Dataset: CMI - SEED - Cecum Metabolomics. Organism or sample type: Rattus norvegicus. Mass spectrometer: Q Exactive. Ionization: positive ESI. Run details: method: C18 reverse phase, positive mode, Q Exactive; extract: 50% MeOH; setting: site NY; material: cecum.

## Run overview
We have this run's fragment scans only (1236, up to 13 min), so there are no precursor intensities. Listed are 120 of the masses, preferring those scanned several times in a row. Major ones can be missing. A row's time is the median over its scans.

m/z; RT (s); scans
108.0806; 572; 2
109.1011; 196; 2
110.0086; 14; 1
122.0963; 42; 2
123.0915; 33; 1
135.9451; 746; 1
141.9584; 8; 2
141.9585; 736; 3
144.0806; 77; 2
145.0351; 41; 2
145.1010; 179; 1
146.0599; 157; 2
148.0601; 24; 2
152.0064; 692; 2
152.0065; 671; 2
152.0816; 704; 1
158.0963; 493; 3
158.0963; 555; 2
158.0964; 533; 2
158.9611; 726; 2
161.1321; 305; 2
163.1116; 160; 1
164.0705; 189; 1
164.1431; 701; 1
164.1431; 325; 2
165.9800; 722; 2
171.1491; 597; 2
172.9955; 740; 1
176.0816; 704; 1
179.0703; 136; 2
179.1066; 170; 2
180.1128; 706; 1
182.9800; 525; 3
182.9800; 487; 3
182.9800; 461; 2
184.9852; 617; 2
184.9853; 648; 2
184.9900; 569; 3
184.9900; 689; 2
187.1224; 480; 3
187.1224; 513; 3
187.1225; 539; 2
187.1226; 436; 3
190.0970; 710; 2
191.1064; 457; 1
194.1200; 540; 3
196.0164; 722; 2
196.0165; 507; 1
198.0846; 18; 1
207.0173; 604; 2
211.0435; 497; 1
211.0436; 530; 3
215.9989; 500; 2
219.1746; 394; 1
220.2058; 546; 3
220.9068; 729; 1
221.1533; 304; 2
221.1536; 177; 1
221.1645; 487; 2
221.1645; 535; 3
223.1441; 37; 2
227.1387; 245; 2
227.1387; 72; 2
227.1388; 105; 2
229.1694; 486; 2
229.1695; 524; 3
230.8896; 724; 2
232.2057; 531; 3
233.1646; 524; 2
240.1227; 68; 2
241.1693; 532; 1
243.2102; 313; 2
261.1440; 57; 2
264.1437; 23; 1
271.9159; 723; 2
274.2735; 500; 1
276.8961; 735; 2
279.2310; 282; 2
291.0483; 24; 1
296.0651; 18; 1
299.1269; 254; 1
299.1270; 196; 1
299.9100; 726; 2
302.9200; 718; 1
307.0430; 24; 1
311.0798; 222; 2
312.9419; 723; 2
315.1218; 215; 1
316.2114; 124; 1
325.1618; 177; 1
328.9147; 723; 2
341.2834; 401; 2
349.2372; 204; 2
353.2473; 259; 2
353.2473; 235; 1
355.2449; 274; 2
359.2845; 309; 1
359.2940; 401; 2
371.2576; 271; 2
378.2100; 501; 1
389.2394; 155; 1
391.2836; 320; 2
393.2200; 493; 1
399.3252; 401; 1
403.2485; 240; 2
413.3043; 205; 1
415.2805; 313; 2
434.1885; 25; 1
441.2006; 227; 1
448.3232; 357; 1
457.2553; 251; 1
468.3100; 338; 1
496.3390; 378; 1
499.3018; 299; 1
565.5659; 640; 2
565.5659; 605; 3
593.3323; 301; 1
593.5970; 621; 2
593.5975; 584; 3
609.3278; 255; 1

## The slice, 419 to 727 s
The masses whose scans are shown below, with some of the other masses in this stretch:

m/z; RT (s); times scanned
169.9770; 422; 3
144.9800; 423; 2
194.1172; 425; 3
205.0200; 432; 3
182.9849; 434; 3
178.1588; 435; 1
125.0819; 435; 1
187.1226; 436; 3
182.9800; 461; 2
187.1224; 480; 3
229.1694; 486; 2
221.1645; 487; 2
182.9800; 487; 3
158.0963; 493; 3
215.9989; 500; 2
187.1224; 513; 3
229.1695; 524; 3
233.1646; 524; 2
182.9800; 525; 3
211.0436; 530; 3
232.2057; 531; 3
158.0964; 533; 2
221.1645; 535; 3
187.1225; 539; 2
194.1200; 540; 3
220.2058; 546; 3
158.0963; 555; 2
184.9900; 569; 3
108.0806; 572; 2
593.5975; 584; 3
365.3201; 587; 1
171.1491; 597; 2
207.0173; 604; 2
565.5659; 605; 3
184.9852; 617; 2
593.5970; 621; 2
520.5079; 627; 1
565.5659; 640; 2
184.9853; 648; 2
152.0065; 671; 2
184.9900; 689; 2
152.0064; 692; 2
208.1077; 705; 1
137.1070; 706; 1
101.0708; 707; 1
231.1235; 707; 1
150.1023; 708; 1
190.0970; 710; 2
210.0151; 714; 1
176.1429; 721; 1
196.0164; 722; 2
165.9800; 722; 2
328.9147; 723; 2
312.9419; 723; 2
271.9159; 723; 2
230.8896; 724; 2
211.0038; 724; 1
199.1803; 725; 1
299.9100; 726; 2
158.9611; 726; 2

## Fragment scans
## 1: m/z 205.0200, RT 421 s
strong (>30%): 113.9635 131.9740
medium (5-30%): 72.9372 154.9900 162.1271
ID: Reads as inorganic or metal-containing ion. Estimated probability 0.80.

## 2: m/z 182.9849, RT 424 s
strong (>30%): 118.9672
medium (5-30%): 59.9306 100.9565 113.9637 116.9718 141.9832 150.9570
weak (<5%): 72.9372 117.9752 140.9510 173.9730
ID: Reads as inorganic or metal-containing ion. Estimated probability 0.80.

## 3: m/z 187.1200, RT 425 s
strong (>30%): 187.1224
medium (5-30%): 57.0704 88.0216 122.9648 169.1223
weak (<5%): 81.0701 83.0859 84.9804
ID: By mass alone: 83.0859 C6H11+, 81.0701 C6H9+.

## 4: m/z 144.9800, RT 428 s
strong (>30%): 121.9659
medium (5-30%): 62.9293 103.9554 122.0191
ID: Reads as inorganic or metal-containing ion. Estimated probability 0.80.

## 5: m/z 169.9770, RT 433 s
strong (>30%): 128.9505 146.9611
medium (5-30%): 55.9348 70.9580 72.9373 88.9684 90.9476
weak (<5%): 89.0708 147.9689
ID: Reads as inorganic or metal-containing ion. Estimated probability 0.80.

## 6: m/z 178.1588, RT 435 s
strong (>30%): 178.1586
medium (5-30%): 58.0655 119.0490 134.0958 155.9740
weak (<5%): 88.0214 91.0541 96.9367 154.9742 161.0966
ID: Best ion formula, uncertain: C12H20N+.

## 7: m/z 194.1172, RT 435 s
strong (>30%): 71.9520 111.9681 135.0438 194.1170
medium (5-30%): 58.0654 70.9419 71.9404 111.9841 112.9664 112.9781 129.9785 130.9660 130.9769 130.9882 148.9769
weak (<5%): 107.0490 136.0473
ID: Likely formula C11H16NO2 ([M]+, ion C11H16NO2+).

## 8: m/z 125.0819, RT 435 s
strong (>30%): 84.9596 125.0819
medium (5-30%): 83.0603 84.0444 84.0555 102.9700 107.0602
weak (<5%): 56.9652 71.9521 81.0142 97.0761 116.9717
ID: By mass alone: 97.0761 C5H9N2+, 84.0555 C3H6N3+, 84.0444 C4H6NO+, 83.0603 C4H7N2+.

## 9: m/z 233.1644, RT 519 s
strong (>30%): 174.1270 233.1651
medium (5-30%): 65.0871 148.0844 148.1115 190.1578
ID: The ion is C14H21N2O+. Estimated probability 0.99.
Assigned peaks:
  148.1115 C10H14N+ (C4H7NO lost)
  174.1270 C12H16N+ (C2H5NO lost)
  190.1578 C13H20N+ (HNCO lost)
  233.1651 C14H21N2O+ (precursor)

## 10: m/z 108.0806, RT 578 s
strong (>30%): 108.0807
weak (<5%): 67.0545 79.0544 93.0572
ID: The ion is C7H10N+. Estimated probability 1.00.
Assigned peaks:
  67.0545 C5H7+ (C2H3N lost)
  79.0544 C6H7+ (CH3N lost)
  93.0572 C6H7N+•
  108.0807 C7H10N+ (precursor)

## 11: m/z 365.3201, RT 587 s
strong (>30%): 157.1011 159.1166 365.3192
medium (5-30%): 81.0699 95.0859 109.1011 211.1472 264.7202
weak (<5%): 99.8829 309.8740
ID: Best ion formula, uncertain: C27H41+. Estimated probability 0.78.
Assigned peaks:
  81.0699 C6H9+
  95.0859 C7H11+
  109.1011 C8H13+
  157.1011 C12H13+
  159.1166 C12H15+
  211.1472 C16H19+ (C11H22 lost)
  365.3192 C27H41+ (precursor)

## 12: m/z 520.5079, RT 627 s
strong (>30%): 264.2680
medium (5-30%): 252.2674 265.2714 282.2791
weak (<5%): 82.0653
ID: Lipid: Cer 18:1;O2/16:0 (C34H67NO3, [M+H-H2O]+).
Assigned peaks:
  252.2674 C17H34N+
  264.2680 C18H34N+
  282.2791 C18H36NO+

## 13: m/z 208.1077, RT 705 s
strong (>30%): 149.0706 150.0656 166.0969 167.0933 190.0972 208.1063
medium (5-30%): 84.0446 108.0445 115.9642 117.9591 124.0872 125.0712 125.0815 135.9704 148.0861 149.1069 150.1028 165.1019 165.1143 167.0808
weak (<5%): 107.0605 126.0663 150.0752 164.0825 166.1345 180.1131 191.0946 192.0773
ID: Likely formula C10H13N3O2 ([M+H]+, ion C10H14N3O2+). Estimated probability 0.82.
Assigned peaks:
  84.0446 C4H6NO+ (C6H8N2O lost)
  107.0605 C6H7N2+ (C4H7NO2 lost)
  108.0445 C6H6NO+ (C4H8N2O lost)
  124.0872 C6H10N3+ (C4H4O2 lost)
  125.0712 C6H9N2O+ (C4H5NO lost)
  148.0861 C8H10N3+ (C2H4O2 lost)
  149.0706 C8H9N2O+ (C2H5NO lost)
  149.1069 C9H13N2+ (CHNO2 lost)
  150.0656 C7H8N3O+ (C3H6O lost)
  150.1028 C8H12N3+ (C2H2O2 lost)
  165.1019 C9H13N2O+ (HNCO lost)
  166.0969 C8H12N3O+ (C2H2O lost)
  167.0808 C8H11N2O2+ (C2H3N lost)
  167.0933 C9H13NO2+•
  190.0972 C10H12N3O+ (H2O lost)
  192.0773 C9H10N3O2+ (CH4 lost)
  208.1063 C10H14N3O2+ (precursor)

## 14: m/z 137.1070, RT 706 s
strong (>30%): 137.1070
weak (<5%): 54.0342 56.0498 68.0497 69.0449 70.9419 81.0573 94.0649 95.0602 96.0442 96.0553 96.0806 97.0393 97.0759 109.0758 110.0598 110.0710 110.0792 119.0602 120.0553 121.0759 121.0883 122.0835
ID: The ion is C8H13N2+. Estimated probability 1.00. Class: Diazines.
Assigned peaks:
  54.0342 C3H4N+ (C5H9N lost)
  56.0498 C3H6N+ (C5H7N lost)
  68.0497 C4H6N+ (C4H7N lost)
  69.0449 C3H5N2+ (C5H8 lost)
  94.0649 C6H8N+ (C2H5N lost)
  95.0602 C5H7N2+ (C3H6 lost)
  96.0806 C6H10N+ (C2H3N lost)
  97.0759 C5H9N2+ (C3H4 lost)
  109.0758 C6H9N2+ (C2H4 lost)
  121.0759 C7H9N2+ (CH4 lost)
  121.0883 C8H11N+•
  122.0835 C7H10N2+•
  137.1070 C8H13N2+ (precursor)

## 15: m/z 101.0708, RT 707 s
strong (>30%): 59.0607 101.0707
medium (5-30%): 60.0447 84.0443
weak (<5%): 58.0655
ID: Likely formula C4H8N2O ([M+H]+, ion C4H9N2O+). Estimated probability 0.91. Class: Carboxylic acids and derivatives.
Assigned peaks:
  59.0607 C2H7N2+ (C2H2O lost)
  60.0447 C2H6NO+ (C2H3N lost)
  84.0443 C4H6NO+ (NH3 lost)
  101.0707 C4H9N2O+ (precursor)

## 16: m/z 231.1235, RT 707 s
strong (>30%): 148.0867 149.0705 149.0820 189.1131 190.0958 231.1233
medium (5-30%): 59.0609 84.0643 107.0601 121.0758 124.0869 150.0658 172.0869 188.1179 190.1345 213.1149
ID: The ion is C12H15N4O+. Estimated probability 0.99.
Assigned peaks:
  59.0609 C2H7N2+ (C10H8N2O lost)
  107.0601 C6H7N2+ (C6H8N2O lost)
  121.0758 C7H9N2+ (C5H6N2O lost)
  124.0869 C6H10N3+ (C6H5NO lost)
  148.0867 C8H10N3+ (C4H5NO lost)
  149.0705 C8H9N2O+ (C4H6N2 lost)
  149.0820 C7H9N4+ (C5H6O lost)
  150.0658 C7H8N3O+ (C5H7N lost)
  172.0869 C10H10N3+ (C2H5NO lost)
  188.1179 C11H14N3+ (HNCO lost)
  189.1131 C10H13N4+ (C2H2O lost)
  231.1233 C12H15N4O+ (precursor)

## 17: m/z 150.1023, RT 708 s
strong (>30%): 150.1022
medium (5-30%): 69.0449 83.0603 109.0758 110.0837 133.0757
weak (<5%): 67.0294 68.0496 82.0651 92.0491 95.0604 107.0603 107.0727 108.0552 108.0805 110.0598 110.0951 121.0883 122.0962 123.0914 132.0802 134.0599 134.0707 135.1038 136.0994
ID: The ion is C8H12N3+. Estimated probability 1.00.
Assigned peaks:
  67.0294 C3H3N2+ (C5H9N lost)
  68.0496 C4H6N+ (C4H6N2 lost)
  69.0449 C3H5N2+ (C5H7N lost)
  82.0651 C5H8N+ (C3H4N2 lost)
  83.0603 C4H7N2+ (C4H5N lost)
  92.0491 C6H6N+ (C2H6N2 lost)
  95.0604 C5H7N2+ (C3H5N lost)
  107.0603 C6H7N2+ (C2H5N lost)
  108.0552 C5H6N3+ (C3H6 lost)
  108.0805 C7H10N+ (CH2N2 lost)
  109.0758 C6H9N2+ (C2H3N lost)
  123.0914 C7H11N2+ (HCN lost)
  133.0757 C8H9N2+ (NH3 lost)
  134.0707 C7H8N3+ (CH4 lost)
  150.1022 C8H12N3+ (precursor)

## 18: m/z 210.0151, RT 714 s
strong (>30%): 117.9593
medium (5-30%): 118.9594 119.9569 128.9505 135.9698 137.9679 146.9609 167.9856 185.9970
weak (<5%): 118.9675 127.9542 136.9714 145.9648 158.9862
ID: Reads as inorganic or metal-containing ion. Estimated probability 0.80.

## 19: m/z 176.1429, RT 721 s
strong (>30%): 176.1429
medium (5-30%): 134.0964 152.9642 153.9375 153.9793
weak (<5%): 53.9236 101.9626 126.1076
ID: Best ion formula, uncertain: C12H18N+.

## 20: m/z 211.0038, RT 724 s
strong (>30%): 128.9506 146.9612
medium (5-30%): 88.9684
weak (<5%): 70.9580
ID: Reads as inorganic or metal-containing ion. Estimated probability 0.80.

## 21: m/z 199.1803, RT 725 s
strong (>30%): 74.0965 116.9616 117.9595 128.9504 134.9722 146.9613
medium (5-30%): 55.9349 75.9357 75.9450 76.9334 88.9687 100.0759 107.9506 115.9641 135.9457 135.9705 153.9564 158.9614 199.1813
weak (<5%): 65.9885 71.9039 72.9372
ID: Reads as inorganic or metal-containing ion. Estimated probability 0.80.

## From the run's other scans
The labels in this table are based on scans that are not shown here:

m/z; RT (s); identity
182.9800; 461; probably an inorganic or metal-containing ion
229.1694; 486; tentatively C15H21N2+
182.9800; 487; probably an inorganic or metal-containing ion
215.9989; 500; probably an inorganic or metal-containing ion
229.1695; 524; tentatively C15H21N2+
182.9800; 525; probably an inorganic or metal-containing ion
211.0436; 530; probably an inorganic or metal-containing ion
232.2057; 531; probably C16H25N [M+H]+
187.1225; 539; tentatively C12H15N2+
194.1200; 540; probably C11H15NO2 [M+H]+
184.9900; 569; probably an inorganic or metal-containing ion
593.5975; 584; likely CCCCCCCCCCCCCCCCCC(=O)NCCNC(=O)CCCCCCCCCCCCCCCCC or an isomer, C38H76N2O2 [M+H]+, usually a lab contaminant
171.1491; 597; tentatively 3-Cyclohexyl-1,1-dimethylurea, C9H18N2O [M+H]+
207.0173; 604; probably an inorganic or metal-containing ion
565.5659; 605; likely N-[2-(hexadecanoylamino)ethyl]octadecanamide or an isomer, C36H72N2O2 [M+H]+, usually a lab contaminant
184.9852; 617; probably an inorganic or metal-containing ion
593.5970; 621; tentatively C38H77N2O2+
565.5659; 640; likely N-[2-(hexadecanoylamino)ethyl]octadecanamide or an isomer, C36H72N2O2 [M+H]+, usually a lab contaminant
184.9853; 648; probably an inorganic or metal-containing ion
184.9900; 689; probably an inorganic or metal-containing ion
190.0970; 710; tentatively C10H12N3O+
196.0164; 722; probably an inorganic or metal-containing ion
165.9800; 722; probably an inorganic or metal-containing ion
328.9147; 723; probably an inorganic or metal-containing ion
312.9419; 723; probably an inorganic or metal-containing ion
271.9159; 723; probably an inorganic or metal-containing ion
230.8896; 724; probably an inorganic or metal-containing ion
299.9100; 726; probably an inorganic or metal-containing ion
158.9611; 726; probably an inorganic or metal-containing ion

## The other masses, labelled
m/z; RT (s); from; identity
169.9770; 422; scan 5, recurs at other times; probably an inorganic or metal-containing ion (perhaps background, or a peak's tail)
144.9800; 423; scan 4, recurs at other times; probably an inorganic or metal-containing ion (perhaps background, or a peak's tail)
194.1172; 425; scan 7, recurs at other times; probably C11H16NO2 [M]+ (perhaps background, or a peak's tail)
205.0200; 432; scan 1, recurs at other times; probably an inorganic or metal-containing ion (perhaps background, or a peak's tail)
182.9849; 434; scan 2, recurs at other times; probably an inorganic or metal-containing ion (perhaps background, or a peak's tail)
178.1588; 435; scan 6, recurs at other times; tentatively C12H20N+ (perhaps background, or a peak's tail)
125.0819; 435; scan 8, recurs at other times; unassigned (perhaps background, or a peak's tail)
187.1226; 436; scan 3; unassigned
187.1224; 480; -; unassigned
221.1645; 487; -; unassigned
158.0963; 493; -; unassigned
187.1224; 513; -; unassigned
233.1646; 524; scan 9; C14H21N2O+
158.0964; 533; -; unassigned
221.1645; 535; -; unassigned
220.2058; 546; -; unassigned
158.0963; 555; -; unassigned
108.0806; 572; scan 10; C7H10N+
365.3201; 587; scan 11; tentatively C27H41+
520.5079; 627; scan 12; Cer 18:1;O2/16:0, C34H67NO3 [M+H-H2O]+
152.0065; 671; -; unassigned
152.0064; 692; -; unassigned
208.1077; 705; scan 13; probably C10H13N3O2 [M+H]+
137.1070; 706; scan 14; C8H13N2+
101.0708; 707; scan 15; probably C4H8N2O [M+H]+
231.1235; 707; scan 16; C12H15N4O+
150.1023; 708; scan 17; C8H12N3+
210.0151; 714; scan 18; probably an inorganic or metal-containing ion
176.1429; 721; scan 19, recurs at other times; tentatively C12H18N+ (perhaps background, or a peak's tail)
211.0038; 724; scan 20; probably an inorganic or metal-containing ion
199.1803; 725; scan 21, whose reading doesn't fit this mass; unassigned